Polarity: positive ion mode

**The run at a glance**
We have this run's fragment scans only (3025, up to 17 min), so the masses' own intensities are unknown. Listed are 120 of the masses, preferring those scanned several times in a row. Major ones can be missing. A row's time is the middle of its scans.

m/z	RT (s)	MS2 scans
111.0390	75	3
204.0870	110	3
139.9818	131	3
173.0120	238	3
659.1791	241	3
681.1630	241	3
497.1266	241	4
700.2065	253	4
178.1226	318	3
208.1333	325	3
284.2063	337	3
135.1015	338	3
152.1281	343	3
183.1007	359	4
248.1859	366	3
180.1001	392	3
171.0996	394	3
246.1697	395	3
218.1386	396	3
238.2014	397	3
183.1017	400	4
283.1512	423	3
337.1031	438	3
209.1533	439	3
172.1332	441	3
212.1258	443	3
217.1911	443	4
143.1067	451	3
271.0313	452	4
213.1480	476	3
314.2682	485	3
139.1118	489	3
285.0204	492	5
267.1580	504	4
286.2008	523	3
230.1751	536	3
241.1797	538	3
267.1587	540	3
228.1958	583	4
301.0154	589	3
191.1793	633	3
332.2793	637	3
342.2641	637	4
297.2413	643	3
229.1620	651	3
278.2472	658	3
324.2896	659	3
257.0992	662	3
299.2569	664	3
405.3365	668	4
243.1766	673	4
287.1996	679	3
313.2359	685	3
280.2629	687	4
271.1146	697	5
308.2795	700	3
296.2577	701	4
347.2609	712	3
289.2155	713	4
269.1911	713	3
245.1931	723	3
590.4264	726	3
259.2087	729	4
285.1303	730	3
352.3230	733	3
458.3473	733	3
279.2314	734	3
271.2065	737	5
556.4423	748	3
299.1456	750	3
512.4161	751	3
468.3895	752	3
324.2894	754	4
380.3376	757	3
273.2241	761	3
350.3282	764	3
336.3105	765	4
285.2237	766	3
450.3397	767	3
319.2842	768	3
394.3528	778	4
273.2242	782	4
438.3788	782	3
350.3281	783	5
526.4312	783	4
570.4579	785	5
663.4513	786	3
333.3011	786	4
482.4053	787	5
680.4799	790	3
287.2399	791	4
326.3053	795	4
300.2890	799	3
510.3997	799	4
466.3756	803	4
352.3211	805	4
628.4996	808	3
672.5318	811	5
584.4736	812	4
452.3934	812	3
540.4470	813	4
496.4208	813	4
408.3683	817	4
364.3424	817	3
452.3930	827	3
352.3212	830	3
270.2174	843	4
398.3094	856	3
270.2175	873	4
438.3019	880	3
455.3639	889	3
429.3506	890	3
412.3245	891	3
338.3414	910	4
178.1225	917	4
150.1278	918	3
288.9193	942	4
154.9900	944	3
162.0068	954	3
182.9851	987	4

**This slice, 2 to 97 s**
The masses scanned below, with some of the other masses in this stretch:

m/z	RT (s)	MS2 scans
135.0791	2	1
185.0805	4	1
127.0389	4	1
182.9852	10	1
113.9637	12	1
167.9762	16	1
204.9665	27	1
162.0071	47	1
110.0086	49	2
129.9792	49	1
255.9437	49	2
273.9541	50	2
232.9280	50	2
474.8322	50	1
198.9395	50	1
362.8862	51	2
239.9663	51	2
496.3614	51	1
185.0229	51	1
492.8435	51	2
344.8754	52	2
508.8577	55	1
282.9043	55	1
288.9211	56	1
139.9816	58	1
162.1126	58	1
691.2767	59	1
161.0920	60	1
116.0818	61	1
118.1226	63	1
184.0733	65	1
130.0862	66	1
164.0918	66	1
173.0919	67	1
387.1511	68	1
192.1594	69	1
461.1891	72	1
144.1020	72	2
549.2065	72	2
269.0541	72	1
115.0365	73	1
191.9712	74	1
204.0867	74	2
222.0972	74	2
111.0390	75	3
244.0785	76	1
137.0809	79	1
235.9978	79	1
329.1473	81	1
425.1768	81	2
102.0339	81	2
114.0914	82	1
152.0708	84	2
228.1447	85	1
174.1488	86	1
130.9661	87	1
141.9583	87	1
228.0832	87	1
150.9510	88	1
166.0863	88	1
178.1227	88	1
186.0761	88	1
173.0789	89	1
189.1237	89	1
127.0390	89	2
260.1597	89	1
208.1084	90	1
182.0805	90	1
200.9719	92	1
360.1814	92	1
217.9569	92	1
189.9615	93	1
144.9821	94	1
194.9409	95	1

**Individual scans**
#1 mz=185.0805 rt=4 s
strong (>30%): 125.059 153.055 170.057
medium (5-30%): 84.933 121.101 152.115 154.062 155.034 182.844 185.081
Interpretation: Tentatively 3,4,5-Trimethoxyphenol, COc1cc(O)cc(OC)c1OC (C9H12O4, [M+H]+). Estimated probability 0.50.
Possible structures for C9H12O4 [M+H]+ (probability):
3,4,5-Trimethoxyphenol, COc1cc(O)cc(OC)c1OC 50%
2,3,5-trimethoxyphenol, COc1cc(O)c(OC)c(OC)c1 6%
2,4,5-trimethoxyphenol, COc1cc(OC)c(OC)cc1O 6%
2,4,6-Trimethoxyphenol, COc1cc(OC)c(O)c(OC)c1 5%
none of these 33%
Peaks:
185.081 precursor
170.057 C8H10O4+•
155.034 C7H7O4+
154.062 C8H10O3+•
153.055 C8H9O3+
125.059 C7H9O2+

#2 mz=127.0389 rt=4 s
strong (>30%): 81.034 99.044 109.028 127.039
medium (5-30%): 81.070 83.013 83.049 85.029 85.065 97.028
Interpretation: Composition C6H7O3+; not identified further. Estimated probability 1.00.
Peaks:
127.039 precursor
109.028 C6H5O2+
99.044 C5H7O2+
97.028 C5H5O2+
85.029 C4H5O2+
83.049 C5H7O+
83.013 C4H3O2+
81.034 C5H5O+

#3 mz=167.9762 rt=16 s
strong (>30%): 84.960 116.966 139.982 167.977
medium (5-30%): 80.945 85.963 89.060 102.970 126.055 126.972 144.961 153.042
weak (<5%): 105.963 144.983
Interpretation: Reads as inorganic or metal-containing ion. Estimated probability 0.80.

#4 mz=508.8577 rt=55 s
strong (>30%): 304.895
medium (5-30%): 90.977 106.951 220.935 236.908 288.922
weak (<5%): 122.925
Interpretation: Reads as inorganic or metal-containing ion. Estimated probability 0.80.

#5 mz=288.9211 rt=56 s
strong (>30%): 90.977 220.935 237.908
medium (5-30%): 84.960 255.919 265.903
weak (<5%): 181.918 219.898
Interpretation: Reads as inorganic or metal-containing ion. Estimated probability 0.80.

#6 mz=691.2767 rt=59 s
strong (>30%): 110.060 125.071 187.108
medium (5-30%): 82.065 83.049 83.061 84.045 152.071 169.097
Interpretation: The ion is best explained as C26H47N2O19+.
Peaks:
187.108 C8H15N2O3+
169.097 C8H13N2O2+
152.071 C8H10NO2+
125.071 C6H9N2O+
110.060 C6H8NO+
84.045 C4H6NO+
83.061 C4H7N2+
83.049 C5H7O+
82.065 C5H8N+

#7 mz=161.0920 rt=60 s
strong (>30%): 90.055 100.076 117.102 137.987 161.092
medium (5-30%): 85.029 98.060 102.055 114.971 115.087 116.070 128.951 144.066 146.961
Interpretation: C6H13N2O3+; most likely C6H12N2O3 as [M+H]+. No structure assigned. Estimated probability 0.80.
Peaks:
161.092 precursor
144.066 C6H10NO3+
117.102 C5H13N2O+
116.070 C5H10NO2+
115.087 C5H11N2O+
102.055 C4H8NO2+
100.076 C5H10NO+
98.060 C5H8NO+
90.055 C3H8NO2+
85.029 C4H5O2+

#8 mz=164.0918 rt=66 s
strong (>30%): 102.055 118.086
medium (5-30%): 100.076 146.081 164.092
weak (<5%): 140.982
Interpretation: Tentatively Bicine, O=C(O)CN(CCO)CCO (C6H13NO4, [M+H]+). Estimated probability 0.57.
Possible structures for C6H13NO4 [M+H]+ (probability):
Bicine, O=C(O)CN(CCO)CCO 57%
2-[[(2S)-1,1-dihydroxypropan-2-yl]amino]propanoic acid, CC(NC(C)C(O)O)C(=O)O 12%
none of these 31%
Peaks:
164.092 precursor
146.081 C6H12NO3+
118.086 C5H12NO2+
102.055 C4H8NO2+
100.076 C5H10NO+

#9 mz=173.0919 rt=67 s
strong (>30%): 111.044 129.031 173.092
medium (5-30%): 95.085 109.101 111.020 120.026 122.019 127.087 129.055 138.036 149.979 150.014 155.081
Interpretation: Composition C7H13N2O3+; not identified further.

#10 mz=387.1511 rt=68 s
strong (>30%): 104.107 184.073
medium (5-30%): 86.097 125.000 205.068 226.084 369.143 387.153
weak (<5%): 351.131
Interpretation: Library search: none. Formula candidates: C15H23N4O8+, score 0.30. Neutral losses: C8H13NO5 to 184.073. Low-mass fragments fit 104.107 C5H14NO+, 86.097 C5H12N+. Commonly read as 104.107 (choline), though other structures fit.

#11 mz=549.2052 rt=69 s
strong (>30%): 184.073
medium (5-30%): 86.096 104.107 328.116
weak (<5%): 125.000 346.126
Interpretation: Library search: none. Formula candidates: C19H38N2O14P+, score 0.09. Low-mass fragments fit 104.107 C5H14NO+, 86.096 C5H12N+.

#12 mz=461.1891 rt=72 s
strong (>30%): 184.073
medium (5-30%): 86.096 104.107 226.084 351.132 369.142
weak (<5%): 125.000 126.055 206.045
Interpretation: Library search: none. Formula candidates: C21H30N2NaO8+, score 0.12. Low-mass fragments fit 104.107 C5H14NO+, 86.096 C5H12N+. Commonly read as 104.107 (choline), though other structures fit.

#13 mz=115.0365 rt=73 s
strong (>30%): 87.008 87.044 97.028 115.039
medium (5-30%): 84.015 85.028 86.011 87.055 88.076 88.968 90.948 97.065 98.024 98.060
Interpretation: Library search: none. No confident formula.

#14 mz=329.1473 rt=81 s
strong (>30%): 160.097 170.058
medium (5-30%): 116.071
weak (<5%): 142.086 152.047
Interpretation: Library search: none. No confident formula. Low-mass fragments fit 160.097 C7H14NO3+, 116.071 C5H10NO2+.

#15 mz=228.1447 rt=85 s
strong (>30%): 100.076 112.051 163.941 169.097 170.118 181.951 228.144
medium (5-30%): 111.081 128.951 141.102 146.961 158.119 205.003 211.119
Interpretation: C9H18N5O2+; most likely C9H17N5O2 as [M+H]+. No structure assigned. Estimated probability 0.91. Likely class: Carboxylic acids and derivatives. This scan alone may not settle the call.
Possible structures for C9H17N5O2 [M+H]+ (probability):
CC1NC(=O)C(CCCNC(=N)N)NC1=O (in silico) 13%
CCN1C(=O)NC(=O)C1CCCN=C(N)N 3%
none of these 84%
Peaks:
228.144 precursor
211.119 C9H15N4O2+
169.097 C8H13N2O2+
141.102 C7H13N2O+
112.051 C4H6N3O+
100.076 C5H10NO+

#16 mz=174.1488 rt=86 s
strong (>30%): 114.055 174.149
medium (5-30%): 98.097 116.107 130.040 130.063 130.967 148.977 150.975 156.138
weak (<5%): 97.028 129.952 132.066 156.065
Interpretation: Composition C9H20NO2+; not identified further.

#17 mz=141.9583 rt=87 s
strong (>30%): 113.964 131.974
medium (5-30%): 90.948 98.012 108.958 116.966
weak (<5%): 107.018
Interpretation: Reads as inorganic or metal-containing ion. Estimated probability 0.80.

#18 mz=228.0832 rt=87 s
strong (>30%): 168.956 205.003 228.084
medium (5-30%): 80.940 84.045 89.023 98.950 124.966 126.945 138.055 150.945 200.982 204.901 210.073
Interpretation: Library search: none. No confident formula. Low-mass fragments fit 89.023 C3H5O3+, 84.045 C4H6NO+.

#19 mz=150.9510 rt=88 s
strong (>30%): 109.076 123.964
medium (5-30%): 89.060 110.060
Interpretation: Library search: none. No confident formula.

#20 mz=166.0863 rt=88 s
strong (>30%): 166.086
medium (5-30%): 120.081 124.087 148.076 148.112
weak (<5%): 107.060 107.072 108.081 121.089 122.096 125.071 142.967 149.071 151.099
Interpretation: C9H12NO2+; most likely C9H11NO2 as [M+H]+. No structure assigned.

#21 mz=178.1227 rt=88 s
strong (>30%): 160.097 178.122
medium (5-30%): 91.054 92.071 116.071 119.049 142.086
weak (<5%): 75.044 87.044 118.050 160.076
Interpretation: Tentative composition C11H16NO+.

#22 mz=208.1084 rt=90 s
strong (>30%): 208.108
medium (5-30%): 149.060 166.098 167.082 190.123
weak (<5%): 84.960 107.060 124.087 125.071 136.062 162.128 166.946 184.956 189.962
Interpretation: C10H14N3O2+; most likely C10H13N3O2 as [M+H]+. No structure assigned. Estimated probability 0.81.
Peaks:
208.108 precursor
167.082 C8H11N2O2+
166.098 C8H12N3O+
149.060 C9H9O2+
125.071 C6H9N2O+
124.087 C6H10N3+
107.060 C6H7N2+

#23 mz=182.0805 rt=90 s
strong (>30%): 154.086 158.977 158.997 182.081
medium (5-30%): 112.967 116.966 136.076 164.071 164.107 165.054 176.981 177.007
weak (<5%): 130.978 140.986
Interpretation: Tentative composition C9H12NO3+.

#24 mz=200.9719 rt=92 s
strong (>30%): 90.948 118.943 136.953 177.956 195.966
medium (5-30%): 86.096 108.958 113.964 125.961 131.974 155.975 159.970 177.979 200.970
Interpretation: Reads as inorganic or metal-containing ion. Estimated probability 0.80.

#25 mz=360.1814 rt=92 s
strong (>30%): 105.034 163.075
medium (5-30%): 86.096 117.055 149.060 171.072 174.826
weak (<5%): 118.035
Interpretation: Tentative composition C20H26NO5+. Estimated probability 0.63.
Possible structures for C20H22O5 [M+NH4]+ (probability):
Di(propylene glycol) dibenzoate, CC(COCC(C)OC(=O)c1ccccc1)OC(=O)c1ccccc1 29%
2-(2-benzoyloxypropoxy)propyl benzoate, CC(COC(=O)c1ccccc1)OCC(C)OC(=O)c1ccccc1 19%
2-(1-benzoyloxypropan-2-yloxy)propyl benzoate, CC(COC(=O)c1ccccc1)OC(C)COC(=O)c1ccccc1 6%
3-(3-benzoyloxypropoxy)propyl benzoate, O=C(OCCCOCCCOC(=O)c1ccccc1)c1ccccc1 4%
none of these 42%
Peaks:
163.075 C10H11O2+
149.060 C9H9O2+
117.055 C5H9O3+
105.034 C7H5O+

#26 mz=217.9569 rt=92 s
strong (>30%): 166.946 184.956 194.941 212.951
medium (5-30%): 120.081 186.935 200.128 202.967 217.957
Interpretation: Reads as inorganic or metal-containing ion. Estimated probability 0.80.

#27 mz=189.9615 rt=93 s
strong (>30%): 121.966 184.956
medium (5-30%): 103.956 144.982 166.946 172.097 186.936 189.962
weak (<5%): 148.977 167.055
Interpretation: Reads as inorganic or metal-containing ion. Estimated probability 0.80.

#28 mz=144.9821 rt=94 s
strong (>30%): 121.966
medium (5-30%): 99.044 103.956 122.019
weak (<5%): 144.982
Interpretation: Reads as inorganic or metal-containing ion. Estimated probability 0.80.

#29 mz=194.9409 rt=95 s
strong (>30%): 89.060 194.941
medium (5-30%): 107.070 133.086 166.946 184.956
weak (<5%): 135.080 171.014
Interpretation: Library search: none. No confident formula. Neutral losses: CO to 166.946.

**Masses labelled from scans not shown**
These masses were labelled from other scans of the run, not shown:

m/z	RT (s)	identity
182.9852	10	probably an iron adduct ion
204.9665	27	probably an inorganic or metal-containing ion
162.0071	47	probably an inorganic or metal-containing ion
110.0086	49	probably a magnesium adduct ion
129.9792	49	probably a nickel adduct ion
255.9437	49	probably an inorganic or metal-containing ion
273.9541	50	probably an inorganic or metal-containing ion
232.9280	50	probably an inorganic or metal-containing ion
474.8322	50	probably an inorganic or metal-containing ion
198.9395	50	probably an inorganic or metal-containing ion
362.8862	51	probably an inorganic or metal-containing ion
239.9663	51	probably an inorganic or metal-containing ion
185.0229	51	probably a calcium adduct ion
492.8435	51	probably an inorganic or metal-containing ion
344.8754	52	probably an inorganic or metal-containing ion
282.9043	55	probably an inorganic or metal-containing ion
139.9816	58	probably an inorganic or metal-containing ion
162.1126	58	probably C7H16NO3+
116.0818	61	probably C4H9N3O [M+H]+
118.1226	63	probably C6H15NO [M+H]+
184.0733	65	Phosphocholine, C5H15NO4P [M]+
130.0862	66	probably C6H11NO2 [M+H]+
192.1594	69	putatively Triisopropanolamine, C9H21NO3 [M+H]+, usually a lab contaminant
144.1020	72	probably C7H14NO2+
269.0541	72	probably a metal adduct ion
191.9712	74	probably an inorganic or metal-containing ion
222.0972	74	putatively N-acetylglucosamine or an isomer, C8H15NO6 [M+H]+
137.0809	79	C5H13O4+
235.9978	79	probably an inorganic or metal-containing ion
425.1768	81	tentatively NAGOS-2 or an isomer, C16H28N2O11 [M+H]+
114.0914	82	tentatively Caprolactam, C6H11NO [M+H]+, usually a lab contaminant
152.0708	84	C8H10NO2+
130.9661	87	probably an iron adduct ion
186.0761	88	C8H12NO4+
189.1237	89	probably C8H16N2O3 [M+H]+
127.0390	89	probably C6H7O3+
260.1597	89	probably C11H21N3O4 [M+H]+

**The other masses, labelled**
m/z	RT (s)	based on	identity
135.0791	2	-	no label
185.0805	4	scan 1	tentatively 3,4,5-Trimethoxyphenol, C9H12O4 [M+H]+
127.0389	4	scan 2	C6H7O3+
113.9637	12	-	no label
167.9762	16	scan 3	probably an inorganic or metal-containing ion
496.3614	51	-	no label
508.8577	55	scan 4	probably an inorganic or metal-containing ion
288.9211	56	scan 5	probably an inorganic or metal-containing ion
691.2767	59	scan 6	C26H47N2O19+
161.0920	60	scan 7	probably C6H12N2O3 [M+H]+
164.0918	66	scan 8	tentatively Bicine, C6H13NO4 [M+H]+, usually a lab contaminant
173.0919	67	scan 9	probably C7H13N2O3+
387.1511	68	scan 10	no label
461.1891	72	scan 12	no label
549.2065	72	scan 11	no label
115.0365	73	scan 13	no label
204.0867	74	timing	probably [M+H-H2O]+ of the molecule that gives 222.0972 (putatively N-acetylglucosamine or an isomer)
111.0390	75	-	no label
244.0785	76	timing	probably [M+Na]+ of the molecule that gives 222.0972 (putatively N-acetylglucosamine or an isomer)
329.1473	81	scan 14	no label
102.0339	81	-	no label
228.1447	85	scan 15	probably C9H17N5O2 [M+H]+
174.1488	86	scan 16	probably C9H20NO2+
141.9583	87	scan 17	probably an inorganic or metal-containing ion
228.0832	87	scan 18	no label
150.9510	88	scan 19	no label
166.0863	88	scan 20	probably C9H11NO2 [M+H]+
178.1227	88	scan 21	tentatively C11H16NO+
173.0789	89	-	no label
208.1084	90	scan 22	probably C10H13N3O2 [M+H]+
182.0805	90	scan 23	tentatively C9H12NO3+
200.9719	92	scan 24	probably an inorganic or metal-containing ion
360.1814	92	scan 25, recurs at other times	tentatively C20H26NO5+ (perhaps background, or a peak's tail)
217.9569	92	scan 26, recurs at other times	probably an inorganic or metal-containing ion (perhaps background, or a peak's tail)
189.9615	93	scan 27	probably an inorganic or metal-containing ion
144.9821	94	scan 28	probably an inorganic or metal-containing ion
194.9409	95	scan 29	no label

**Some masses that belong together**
- At 74 s, 3 masses probably come from one molecule, putatively N-acetylglucosamine or an isomer (C8H15NO6): 222.0972 [M+H]+, 244.0785 [M+Na]+ and 204.0867 [M+H-H2O]+.